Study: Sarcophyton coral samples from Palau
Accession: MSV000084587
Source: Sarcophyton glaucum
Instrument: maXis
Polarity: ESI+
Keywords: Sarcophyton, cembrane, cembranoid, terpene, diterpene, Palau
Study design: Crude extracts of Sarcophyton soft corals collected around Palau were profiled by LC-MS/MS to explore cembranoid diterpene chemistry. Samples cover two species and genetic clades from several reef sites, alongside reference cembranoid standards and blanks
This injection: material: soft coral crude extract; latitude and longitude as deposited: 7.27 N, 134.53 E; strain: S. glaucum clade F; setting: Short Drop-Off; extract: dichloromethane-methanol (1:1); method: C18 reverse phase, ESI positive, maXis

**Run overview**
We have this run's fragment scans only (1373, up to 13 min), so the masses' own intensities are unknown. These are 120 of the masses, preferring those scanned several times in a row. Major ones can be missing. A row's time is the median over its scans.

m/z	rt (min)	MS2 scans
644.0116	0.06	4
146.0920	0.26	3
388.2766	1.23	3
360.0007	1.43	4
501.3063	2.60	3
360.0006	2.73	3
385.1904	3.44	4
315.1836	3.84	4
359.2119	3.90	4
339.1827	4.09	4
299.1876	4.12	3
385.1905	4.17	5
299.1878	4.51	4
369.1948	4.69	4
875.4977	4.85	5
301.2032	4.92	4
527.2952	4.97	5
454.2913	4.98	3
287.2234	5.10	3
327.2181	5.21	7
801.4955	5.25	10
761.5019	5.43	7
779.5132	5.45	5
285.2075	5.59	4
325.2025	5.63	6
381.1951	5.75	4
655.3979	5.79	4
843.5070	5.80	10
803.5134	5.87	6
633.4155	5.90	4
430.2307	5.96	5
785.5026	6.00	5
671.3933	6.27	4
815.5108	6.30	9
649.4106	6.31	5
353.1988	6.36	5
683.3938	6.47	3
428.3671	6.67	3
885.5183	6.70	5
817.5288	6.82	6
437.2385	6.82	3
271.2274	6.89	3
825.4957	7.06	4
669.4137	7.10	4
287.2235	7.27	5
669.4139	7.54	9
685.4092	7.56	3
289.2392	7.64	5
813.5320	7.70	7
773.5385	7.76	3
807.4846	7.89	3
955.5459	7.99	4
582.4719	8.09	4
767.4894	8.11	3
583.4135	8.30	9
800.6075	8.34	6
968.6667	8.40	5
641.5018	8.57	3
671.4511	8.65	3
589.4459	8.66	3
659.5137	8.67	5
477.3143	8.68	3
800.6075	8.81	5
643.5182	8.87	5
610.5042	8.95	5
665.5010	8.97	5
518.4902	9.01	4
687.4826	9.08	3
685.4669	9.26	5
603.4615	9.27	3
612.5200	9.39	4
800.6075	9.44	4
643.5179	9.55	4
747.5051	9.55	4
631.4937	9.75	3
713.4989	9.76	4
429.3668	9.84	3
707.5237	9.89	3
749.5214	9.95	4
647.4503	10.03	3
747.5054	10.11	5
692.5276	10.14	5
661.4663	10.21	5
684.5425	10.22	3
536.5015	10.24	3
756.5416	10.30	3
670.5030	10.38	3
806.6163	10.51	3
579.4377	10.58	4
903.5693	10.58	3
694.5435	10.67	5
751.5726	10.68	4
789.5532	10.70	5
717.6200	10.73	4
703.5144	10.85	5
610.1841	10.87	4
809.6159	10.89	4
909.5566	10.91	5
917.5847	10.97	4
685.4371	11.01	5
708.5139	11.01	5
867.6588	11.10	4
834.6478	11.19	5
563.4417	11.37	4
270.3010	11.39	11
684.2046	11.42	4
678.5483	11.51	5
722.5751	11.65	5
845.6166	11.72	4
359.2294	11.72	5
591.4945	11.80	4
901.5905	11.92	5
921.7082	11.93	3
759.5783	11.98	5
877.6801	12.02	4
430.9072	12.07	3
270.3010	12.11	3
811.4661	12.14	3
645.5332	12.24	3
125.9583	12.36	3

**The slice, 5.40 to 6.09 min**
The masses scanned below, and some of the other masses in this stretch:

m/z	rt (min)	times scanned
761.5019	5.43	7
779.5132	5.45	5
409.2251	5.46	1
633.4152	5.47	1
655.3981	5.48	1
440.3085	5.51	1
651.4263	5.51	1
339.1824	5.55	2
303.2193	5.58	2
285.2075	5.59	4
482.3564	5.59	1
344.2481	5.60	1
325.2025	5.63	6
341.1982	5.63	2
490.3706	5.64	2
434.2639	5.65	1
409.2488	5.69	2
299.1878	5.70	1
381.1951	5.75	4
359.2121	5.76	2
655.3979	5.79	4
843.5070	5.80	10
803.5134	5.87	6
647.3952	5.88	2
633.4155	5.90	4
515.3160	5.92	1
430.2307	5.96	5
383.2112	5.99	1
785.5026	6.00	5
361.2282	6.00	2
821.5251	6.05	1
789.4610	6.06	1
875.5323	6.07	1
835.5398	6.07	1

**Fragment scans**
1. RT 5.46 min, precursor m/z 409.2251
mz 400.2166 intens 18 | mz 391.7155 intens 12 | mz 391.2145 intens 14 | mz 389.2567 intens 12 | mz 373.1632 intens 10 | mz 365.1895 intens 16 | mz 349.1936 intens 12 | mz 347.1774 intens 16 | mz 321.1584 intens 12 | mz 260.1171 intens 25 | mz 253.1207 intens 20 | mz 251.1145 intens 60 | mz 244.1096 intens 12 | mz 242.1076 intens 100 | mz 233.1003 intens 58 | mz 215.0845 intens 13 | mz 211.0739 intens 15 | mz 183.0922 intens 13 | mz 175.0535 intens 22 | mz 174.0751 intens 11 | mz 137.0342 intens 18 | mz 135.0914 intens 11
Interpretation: Mass differences fit H2O to 391.2145. Small ions: 135.0914 C8H11N2+.

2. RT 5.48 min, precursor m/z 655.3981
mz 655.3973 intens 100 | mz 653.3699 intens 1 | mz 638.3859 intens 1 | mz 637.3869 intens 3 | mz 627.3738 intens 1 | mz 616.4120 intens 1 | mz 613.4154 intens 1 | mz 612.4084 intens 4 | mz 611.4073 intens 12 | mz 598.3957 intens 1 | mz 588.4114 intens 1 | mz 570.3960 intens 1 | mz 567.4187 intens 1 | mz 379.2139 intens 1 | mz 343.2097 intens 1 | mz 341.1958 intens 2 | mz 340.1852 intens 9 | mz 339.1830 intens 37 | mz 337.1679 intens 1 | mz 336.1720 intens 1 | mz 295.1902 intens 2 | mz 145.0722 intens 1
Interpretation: C40H56NaO6+; most likely C40H56O6 as [M+Na]+. No structure assigned.

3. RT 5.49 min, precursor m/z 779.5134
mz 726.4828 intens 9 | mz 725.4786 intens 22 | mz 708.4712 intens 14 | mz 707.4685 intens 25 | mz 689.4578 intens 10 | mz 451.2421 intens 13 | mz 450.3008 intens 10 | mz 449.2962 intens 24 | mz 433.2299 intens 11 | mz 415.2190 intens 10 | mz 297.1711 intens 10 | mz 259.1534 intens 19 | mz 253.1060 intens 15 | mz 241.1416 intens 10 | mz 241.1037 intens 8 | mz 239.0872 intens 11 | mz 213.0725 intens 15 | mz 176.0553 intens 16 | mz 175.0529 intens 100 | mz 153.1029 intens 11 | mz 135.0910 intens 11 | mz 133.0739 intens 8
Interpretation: Mass differences fit 3 H2O to 725.4786.

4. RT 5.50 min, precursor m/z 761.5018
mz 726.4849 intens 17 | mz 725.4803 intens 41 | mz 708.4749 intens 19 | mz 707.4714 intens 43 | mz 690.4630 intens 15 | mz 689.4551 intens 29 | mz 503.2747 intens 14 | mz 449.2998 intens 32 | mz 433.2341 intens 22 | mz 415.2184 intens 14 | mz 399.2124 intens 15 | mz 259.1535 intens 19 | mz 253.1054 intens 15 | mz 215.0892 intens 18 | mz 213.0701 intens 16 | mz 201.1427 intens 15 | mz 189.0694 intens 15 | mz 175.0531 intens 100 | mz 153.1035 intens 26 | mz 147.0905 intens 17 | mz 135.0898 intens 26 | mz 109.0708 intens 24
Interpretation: Mass differences fit 2 H2O to 725.4803.

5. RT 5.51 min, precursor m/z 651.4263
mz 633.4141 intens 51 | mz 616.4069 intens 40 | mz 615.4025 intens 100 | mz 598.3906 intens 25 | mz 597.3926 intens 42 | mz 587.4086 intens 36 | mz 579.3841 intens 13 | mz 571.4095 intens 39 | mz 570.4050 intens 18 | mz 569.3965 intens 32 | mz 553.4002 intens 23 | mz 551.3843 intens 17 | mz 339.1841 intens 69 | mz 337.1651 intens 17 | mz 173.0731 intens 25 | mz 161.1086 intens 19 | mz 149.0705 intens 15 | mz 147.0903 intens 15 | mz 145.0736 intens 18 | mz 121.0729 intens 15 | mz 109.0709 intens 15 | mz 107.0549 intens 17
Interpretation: Mass differences fit H2O to 633.4141, 2 H2O to 615.4025, 3 H2O to 597.3926, CH2O2 + H2O to 587.4086.

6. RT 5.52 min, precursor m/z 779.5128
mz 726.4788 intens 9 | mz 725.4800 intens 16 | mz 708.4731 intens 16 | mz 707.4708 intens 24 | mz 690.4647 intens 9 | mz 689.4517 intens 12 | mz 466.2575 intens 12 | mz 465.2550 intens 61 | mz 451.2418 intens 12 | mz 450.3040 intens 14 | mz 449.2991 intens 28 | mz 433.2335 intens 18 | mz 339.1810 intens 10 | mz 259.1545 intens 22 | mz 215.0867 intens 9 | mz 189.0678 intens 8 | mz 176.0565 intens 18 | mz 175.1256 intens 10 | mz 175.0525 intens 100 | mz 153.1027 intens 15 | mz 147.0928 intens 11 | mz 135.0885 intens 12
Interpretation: Mass differences fit 3 H2O to 725.4800. Small ions: 153.1027 C8H13N2O+.

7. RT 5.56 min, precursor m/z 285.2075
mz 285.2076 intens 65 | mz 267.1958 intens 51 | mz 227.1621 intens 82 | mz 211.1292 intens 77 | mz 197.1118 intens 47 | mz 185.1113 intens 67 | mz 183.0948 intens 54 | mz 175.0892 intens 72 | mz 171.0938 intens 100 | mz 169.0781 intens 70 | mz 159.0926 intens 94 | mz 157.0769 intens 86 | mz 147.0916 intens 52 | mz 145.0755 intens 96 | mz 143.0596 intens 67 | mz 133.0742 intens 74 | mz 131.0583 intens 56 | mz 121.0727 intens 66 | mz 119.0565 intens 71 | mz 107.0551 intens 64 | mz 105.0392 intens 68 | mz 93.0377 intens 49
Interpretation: Mass differences fit H2O to 267.1958. Small ions: 147.0916 C9H11N2+, 145.0755 C9H9N2+.

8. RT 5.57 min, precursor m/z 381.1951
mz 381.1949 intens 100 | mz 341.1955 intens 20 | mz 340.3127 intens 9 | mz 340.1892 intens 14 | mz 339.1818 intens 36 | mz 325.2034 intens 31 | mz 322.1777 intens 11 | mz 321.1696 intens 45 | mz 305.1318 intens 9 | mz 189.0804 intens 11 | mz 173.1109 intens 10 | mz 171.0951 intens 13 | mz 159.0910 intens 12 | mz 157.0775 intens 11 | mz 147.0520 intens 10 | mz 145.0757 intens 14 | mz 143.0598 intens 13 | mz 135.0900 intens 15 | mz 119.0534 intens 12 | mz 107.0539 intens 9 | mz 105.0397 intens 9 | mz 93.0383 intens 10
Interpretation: Tentative composition C19H22FN8+. A better scan would help confirm this.

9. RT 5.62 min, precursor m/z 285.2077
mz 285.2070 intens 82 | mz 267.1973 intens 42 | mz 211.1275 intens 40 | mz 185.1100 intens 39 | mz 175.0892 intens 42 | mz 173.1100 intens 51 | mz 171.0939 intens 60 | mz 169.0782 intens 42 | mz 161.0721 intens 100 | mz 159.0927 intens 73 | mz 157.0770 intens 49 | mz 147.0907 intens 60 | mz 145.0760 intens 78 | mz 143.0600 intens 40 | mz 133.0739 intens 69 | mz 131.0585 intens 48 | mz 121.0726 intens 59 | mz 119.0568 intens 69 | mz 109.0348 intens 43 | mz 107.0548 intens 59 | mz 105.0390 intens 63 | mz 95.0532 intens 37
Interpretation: Mass differences fit H2O to 267.1973. Small ions: 145.0760 C9H9N2+, 143.0600 C9H7N2+.

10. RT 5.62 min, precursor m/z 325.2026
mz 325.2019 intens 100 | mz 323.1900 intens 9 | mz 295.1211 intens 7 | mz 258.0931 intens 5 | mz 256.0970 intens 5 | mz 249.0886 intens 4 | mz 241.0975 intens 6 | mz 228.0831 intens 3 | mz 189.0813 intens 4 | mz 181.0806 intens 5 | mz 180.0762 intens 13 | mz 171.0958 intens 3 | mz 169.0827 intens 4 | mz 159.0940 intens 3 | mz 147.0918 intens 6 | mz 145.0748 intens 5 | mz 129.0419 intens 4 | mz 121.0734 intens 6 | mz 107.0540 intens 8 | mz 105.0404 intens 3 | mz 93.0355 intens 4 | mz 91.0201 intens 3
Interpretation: Tentative composition C18H29O5+. Possibly formed in the source.

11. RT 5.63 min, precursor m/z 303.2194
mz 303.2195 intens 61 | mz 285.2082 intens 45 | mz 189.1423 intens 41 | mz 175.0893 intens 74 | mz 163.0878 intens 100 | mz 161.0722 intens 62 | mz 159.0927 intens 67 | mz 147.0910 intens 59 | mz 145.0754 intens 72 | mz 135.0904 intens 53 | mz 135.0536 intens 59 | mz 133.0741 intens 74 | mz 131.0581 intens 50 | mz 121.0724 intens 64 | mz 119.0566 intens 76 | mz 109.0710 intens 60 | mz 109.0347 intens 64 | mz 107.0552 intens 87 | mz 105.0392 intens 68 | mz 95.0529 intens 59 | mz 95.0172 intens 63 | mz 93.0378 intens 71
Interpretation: Mass differences fit H2O to 285.2082.

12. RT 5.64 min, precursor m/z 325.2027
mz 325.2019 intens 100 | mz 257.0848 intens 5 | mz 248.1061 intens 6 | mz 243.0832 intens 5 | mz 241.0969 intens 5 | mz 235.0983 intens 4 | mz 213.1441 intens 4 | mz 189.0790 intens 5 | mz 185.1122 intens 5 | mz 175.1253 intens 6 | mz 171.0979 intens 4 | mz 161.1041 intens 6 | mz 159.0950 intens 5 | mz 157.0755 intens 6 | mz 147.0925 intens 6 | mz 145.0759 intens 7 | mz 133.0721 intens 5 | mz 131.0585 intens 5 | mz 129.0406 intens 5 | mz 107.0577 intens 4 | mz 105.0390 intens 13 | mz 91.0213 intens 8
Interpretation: Tentative composition C18H29O5+. Possibly formed in the source.

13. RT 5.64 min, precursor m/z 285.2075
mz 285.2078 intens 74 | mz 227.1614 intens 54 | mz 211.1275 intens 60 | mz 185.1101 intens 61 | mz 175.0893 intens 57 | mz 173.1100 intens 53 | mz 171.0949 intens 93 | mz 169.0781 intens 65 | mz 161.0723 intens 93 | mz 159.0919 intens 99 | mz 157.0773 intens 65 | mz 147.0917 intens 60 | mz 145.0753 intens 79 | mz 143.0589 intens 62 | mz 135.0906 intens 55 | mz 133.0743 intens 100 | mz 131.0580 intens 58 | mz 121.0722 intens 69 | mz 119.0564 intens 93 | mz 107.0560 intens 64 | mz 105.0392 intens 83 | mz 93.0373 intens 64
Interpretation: Small ions: 159.0919 C10H11N2+, 147.0917 C9H11N2+.

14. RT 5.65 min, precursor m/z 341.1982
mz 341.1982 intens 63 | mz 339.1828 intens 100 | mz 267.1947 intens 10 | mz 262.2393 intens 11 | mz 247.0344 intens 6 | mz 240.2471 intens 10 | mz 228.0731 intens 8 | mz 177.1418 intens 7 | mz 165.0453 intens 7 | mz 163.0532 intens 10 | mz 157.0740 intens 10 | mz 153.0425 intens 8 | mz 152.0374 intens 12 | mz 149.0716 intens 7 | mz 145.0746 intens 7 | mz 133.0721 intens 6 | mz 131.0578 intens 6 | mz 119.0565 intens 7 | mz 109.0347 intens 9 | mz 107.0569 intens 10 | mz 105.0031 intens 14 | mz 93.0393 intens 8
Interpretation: Ranked ion formulas (unconfirmed): C19H25N4O2+, score 0.13.

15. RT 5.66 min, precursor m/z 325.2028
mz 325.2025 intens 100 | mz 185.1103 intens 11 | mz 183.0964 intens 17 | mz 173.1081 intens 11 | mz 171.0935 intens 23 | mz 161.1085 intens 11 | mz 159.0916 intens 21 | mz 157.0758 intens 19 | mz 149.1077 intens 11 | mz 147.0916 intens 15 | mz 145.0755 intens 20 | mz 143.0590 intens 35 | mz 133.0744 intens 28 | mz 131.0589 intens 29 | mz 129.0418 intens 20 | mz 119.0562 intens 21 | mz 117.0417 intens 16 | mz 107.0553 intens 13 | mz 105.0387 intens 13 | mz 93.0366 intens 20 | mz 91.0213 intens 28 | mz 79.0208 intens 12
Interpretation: Tentative composition C18H29O5+. Possibly formed in the source. Much of the strong signal is not assigned to this ion.

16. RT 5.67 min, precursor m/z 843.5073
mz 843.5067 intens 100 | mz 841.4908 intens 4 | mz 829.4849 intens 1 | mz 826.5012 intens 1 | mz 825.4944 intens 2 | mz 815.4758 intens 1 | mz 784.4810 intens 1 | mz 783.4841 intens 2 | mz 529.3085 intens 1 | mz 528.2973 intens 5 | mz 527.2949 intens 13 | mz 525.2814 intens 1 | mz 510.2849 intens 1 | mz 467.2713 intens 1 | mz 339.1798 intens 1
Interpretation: Mass differences fit H2O to 825.4944, C2H4O2 to 783.4841.

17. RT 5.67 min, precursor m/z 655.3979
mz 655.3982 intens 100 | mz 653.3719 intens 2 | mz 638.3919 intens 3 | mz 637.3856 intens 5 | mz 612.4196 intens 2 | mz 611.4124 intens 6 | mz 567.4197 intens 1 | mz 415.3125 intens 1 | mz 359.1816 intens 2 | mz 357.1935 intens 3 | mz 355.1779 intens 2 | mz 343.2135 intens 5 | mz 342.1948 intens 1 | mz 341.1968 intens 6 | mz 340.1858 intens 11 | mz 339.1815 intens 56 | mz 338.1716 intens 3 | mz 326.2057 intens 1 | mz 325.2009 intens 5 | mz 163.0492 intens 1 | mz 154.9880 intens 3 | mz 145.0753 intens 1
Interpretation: Composition C40H56NaO6+; not identified further.
Peak formulas, by exact mass:
325.2009 C18H29O5+
339.1815 C18H27O6+
341.1968 C18H29O6+
637.3856 C40H54NaO5+ loss of H2O
655.3982 C40H56NaO6+ (precursor)

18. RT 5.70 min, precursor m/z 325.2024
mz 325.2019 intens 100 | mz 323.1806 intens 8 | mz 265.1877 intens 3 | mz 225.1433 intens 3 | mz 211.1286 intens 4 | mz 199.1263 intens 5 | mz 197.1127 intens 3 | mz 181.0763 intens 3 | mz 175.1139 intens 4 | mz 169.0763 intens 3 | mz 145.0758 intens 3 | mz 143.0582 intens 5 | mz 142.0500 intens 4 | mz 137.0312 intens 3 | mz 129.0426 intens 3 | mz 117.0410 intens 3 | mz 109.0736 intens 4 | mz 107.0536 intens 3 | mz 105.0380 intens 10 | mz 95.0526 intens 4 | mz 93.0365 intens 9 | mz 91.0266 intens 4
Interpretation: Tentative composition C18H29O5+. Possibly formed in the source.

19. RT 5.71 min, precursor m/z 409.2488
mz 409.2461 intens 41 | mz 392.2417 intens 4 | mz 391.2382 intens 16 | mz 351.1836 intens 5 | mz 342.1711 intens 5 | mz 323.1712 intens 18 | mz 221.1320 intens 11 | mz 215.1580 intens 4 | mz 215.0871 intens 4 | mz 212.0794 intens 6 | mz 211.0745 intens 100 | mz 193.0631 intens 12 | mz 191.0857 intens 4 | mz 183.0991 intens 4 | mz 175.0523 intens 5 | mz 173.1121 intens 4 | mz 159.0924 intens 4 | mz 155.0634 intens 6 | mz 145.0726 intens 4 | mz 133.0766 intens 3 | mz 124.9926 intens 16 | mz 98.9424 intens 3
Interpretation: Tentative composition C25H33N2O3+.
Peak formulas, by exact mass:
211.0745 C14H11O2+
221.1320 C17H17+
391.2382 C25H31N2O2+ loss of H2O
409.2461 C25H33N2O3+ (precursor)

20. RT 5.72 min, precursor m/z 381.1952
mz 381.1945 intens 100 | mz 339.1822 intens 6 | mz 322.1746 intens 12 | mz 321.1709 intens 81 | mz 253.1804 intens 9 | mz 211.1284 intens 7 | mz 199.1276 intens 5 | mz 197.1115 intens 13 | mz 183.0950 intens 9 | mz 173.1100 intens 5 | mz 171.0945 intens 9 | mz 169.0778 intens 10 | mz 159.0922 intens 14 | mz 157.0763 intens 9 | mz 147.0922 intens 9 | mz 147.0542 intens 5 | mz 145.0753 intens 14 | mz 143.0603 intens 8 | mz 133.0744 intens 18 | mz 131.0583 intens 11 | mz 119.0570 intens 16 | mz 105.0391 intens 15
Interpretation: Small ions: 159.0922 C10H11N2+, 157.0763 C10H9N2+, 147.0922 C9H11N2+, 143.0603 C9H7N2+.

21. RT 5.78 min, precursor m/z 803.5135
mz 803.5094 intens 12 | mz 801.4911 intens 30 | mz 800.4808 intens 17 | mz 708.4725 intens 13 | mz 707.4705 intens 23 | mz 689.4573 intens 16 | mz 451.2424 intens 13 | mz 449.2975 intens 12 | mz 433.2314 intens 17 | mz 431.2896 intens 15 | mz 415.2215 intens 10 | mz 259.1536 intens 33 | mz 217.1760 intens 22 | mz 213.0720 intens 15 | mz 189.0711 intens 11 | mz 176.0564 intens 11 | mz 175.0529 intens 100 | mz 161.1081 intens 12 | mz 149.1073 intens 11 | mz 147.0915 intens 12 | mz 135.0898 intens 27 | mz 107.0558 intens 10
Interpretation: Small ions: 149.1073 C9H13N2+, 147.0915 C9H11N2+.

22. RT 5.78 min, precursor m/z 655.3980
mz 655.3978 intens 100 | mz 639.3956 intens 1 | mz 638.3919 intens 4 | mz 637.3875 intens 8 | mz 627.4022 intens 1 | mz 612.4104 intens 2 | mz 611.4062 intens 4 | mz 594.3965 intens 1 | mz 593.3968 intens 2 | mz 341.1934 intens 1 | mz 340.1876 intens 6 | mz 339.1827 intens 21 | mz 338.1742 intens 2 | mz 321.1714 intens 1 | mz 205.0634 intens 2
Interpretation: C40H56NaO6+; most likely C40H56O6 as [M+Na]+. No structure assigned.

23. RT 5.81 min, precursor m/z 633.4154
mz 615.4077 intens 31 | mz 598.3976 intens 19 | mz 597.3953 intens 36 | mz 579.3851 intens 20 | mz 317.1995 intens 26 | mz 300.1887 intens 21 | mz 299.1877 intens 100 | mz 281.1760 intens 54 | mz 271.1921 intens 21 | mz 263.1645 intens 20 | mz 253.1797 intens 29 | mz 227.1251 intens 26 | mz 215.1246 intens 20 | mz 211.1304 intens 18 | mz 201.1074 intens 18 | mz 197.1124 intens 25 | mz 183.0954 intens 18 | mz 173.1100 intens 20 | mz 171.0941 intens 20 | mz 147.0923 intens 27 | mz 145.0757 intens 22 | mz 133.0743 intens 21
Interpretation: Composition C40H57O6+; not identified further. This ion alone may not settle the call. Much of the strong signal is not assigned to this ion.

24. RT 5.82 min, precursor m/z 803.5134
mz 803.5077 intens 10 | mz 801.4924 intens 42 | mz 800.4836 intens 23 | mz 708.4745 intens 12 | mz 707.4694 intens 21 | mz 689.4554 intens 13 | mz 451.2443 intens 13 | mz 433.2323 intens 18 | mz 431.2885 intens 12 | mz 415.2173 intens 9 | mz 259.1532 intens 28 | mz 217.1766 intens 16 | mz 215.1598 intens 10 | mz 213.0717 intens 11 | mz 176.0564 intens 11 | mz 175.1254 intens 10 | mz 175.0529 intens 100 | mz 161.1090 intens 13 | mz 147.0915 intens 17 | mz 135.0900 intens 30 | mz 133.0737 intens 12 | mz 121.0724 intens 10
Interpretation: Small ions: 147.0915 C9H11N2+.

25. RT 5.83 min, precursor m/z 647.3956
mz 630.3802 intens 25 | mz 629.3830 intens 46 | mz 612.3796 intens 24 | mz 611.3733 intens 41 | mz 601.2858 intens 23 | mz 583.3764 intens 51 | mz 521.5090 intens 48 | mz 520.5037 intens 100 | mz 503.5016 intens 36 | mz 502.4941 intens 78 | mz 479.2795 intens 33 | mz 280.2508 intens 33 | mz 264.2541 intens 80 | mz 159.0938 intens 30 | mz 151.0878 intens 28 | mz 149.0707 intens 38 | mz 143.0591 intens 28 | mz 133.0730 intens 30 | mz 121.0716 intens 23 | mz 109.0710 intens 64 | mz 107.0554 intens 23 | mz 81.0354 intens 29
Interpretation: Mass differences fit H2O to 629.3830, 2 H2O to 611.3733.

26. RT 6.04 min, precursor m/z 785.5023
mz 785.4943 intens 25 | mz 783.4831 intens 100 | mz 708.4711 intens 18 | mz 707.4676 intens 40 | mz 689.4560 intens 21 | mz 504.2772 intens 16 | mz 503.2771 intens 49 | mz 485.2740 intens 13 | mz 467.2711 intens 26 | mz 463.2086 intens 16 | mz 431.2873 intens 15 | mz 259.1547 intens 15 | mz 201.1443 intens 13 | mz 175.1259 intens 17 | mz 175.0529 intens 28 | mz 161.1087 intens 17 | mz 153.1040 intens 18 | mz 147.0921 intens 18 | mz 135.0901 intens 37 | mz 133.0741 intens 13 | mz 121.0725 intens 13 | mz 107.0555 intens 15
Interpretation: Small ions: 147.0921 C9H11N2+.

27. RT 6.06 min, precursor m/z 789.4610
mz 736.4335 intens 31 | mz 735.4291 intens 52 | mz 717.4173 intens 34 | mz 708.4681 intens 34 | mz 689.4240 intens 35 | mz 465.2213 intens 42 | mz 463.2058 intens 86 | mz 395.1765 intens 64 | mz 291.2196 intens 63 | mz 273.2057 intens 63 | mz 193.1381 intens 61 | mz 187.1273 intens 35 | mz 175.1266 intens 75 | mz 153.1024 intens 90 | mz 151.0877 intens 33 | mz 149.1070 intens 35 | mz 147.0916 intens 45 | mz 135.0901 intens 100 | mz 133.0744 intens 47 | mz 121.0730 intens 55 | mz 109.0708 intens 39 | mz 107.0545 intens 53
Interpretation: Mass differences fit 3 H2O to 735.4291. Small ions: 153.1024 C8H13N2O+, 149.1070 C9H13N2+, 147.0916 C9H11N2+.

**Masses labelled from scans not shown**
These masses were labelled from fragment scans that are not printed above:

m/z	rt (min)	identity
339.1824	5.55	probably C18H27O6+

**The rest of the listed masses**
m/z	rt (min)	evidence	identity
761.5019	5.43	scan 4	unknown
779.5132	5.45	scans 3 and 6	unknown
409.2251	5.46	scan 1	unknown
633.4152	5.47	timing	probably [M+H]+ of the molecule that gives 655.3981 (C40H56O6)
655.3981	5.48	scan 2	probably C40H56O6 [M+Na]+
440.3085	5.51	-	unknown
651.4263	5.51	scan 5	unknown
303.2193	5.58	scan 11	unknown
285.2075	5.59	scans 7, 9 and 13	unknown
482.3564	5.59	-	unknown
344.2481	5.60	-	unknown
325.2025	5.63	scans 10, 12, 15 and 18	tentatively C18H29O5+
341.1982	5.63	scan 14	unknown
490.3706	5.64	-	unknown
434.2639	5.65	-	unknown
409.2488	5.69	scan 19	tentatively C25H33N2O3+
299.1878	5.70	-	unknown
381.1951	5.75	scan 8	tentatively C19H22FN8+
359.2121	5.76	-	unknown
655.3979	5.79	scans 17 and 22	probably C40H56O6 [M+Na]+
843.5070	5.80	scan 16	unknown
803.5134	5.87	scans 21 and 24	unknown
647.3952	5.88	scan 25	unknown
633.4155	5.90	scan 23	probably C40H57O6+ (the spectrum may be mixed)
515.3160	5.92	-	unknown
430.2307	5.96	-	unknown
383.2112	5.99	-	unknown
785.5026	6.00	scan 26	unknown
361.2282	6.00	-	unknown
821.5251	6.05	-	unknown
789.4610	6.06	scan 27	unknown
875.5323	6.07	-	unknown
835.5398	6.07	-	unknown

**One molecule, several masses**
- At 5.48 min, 2 masses probably come from one molecule, C40H56O6: 655.3981 [M+Na]+ and 633.4152 [M+H]+.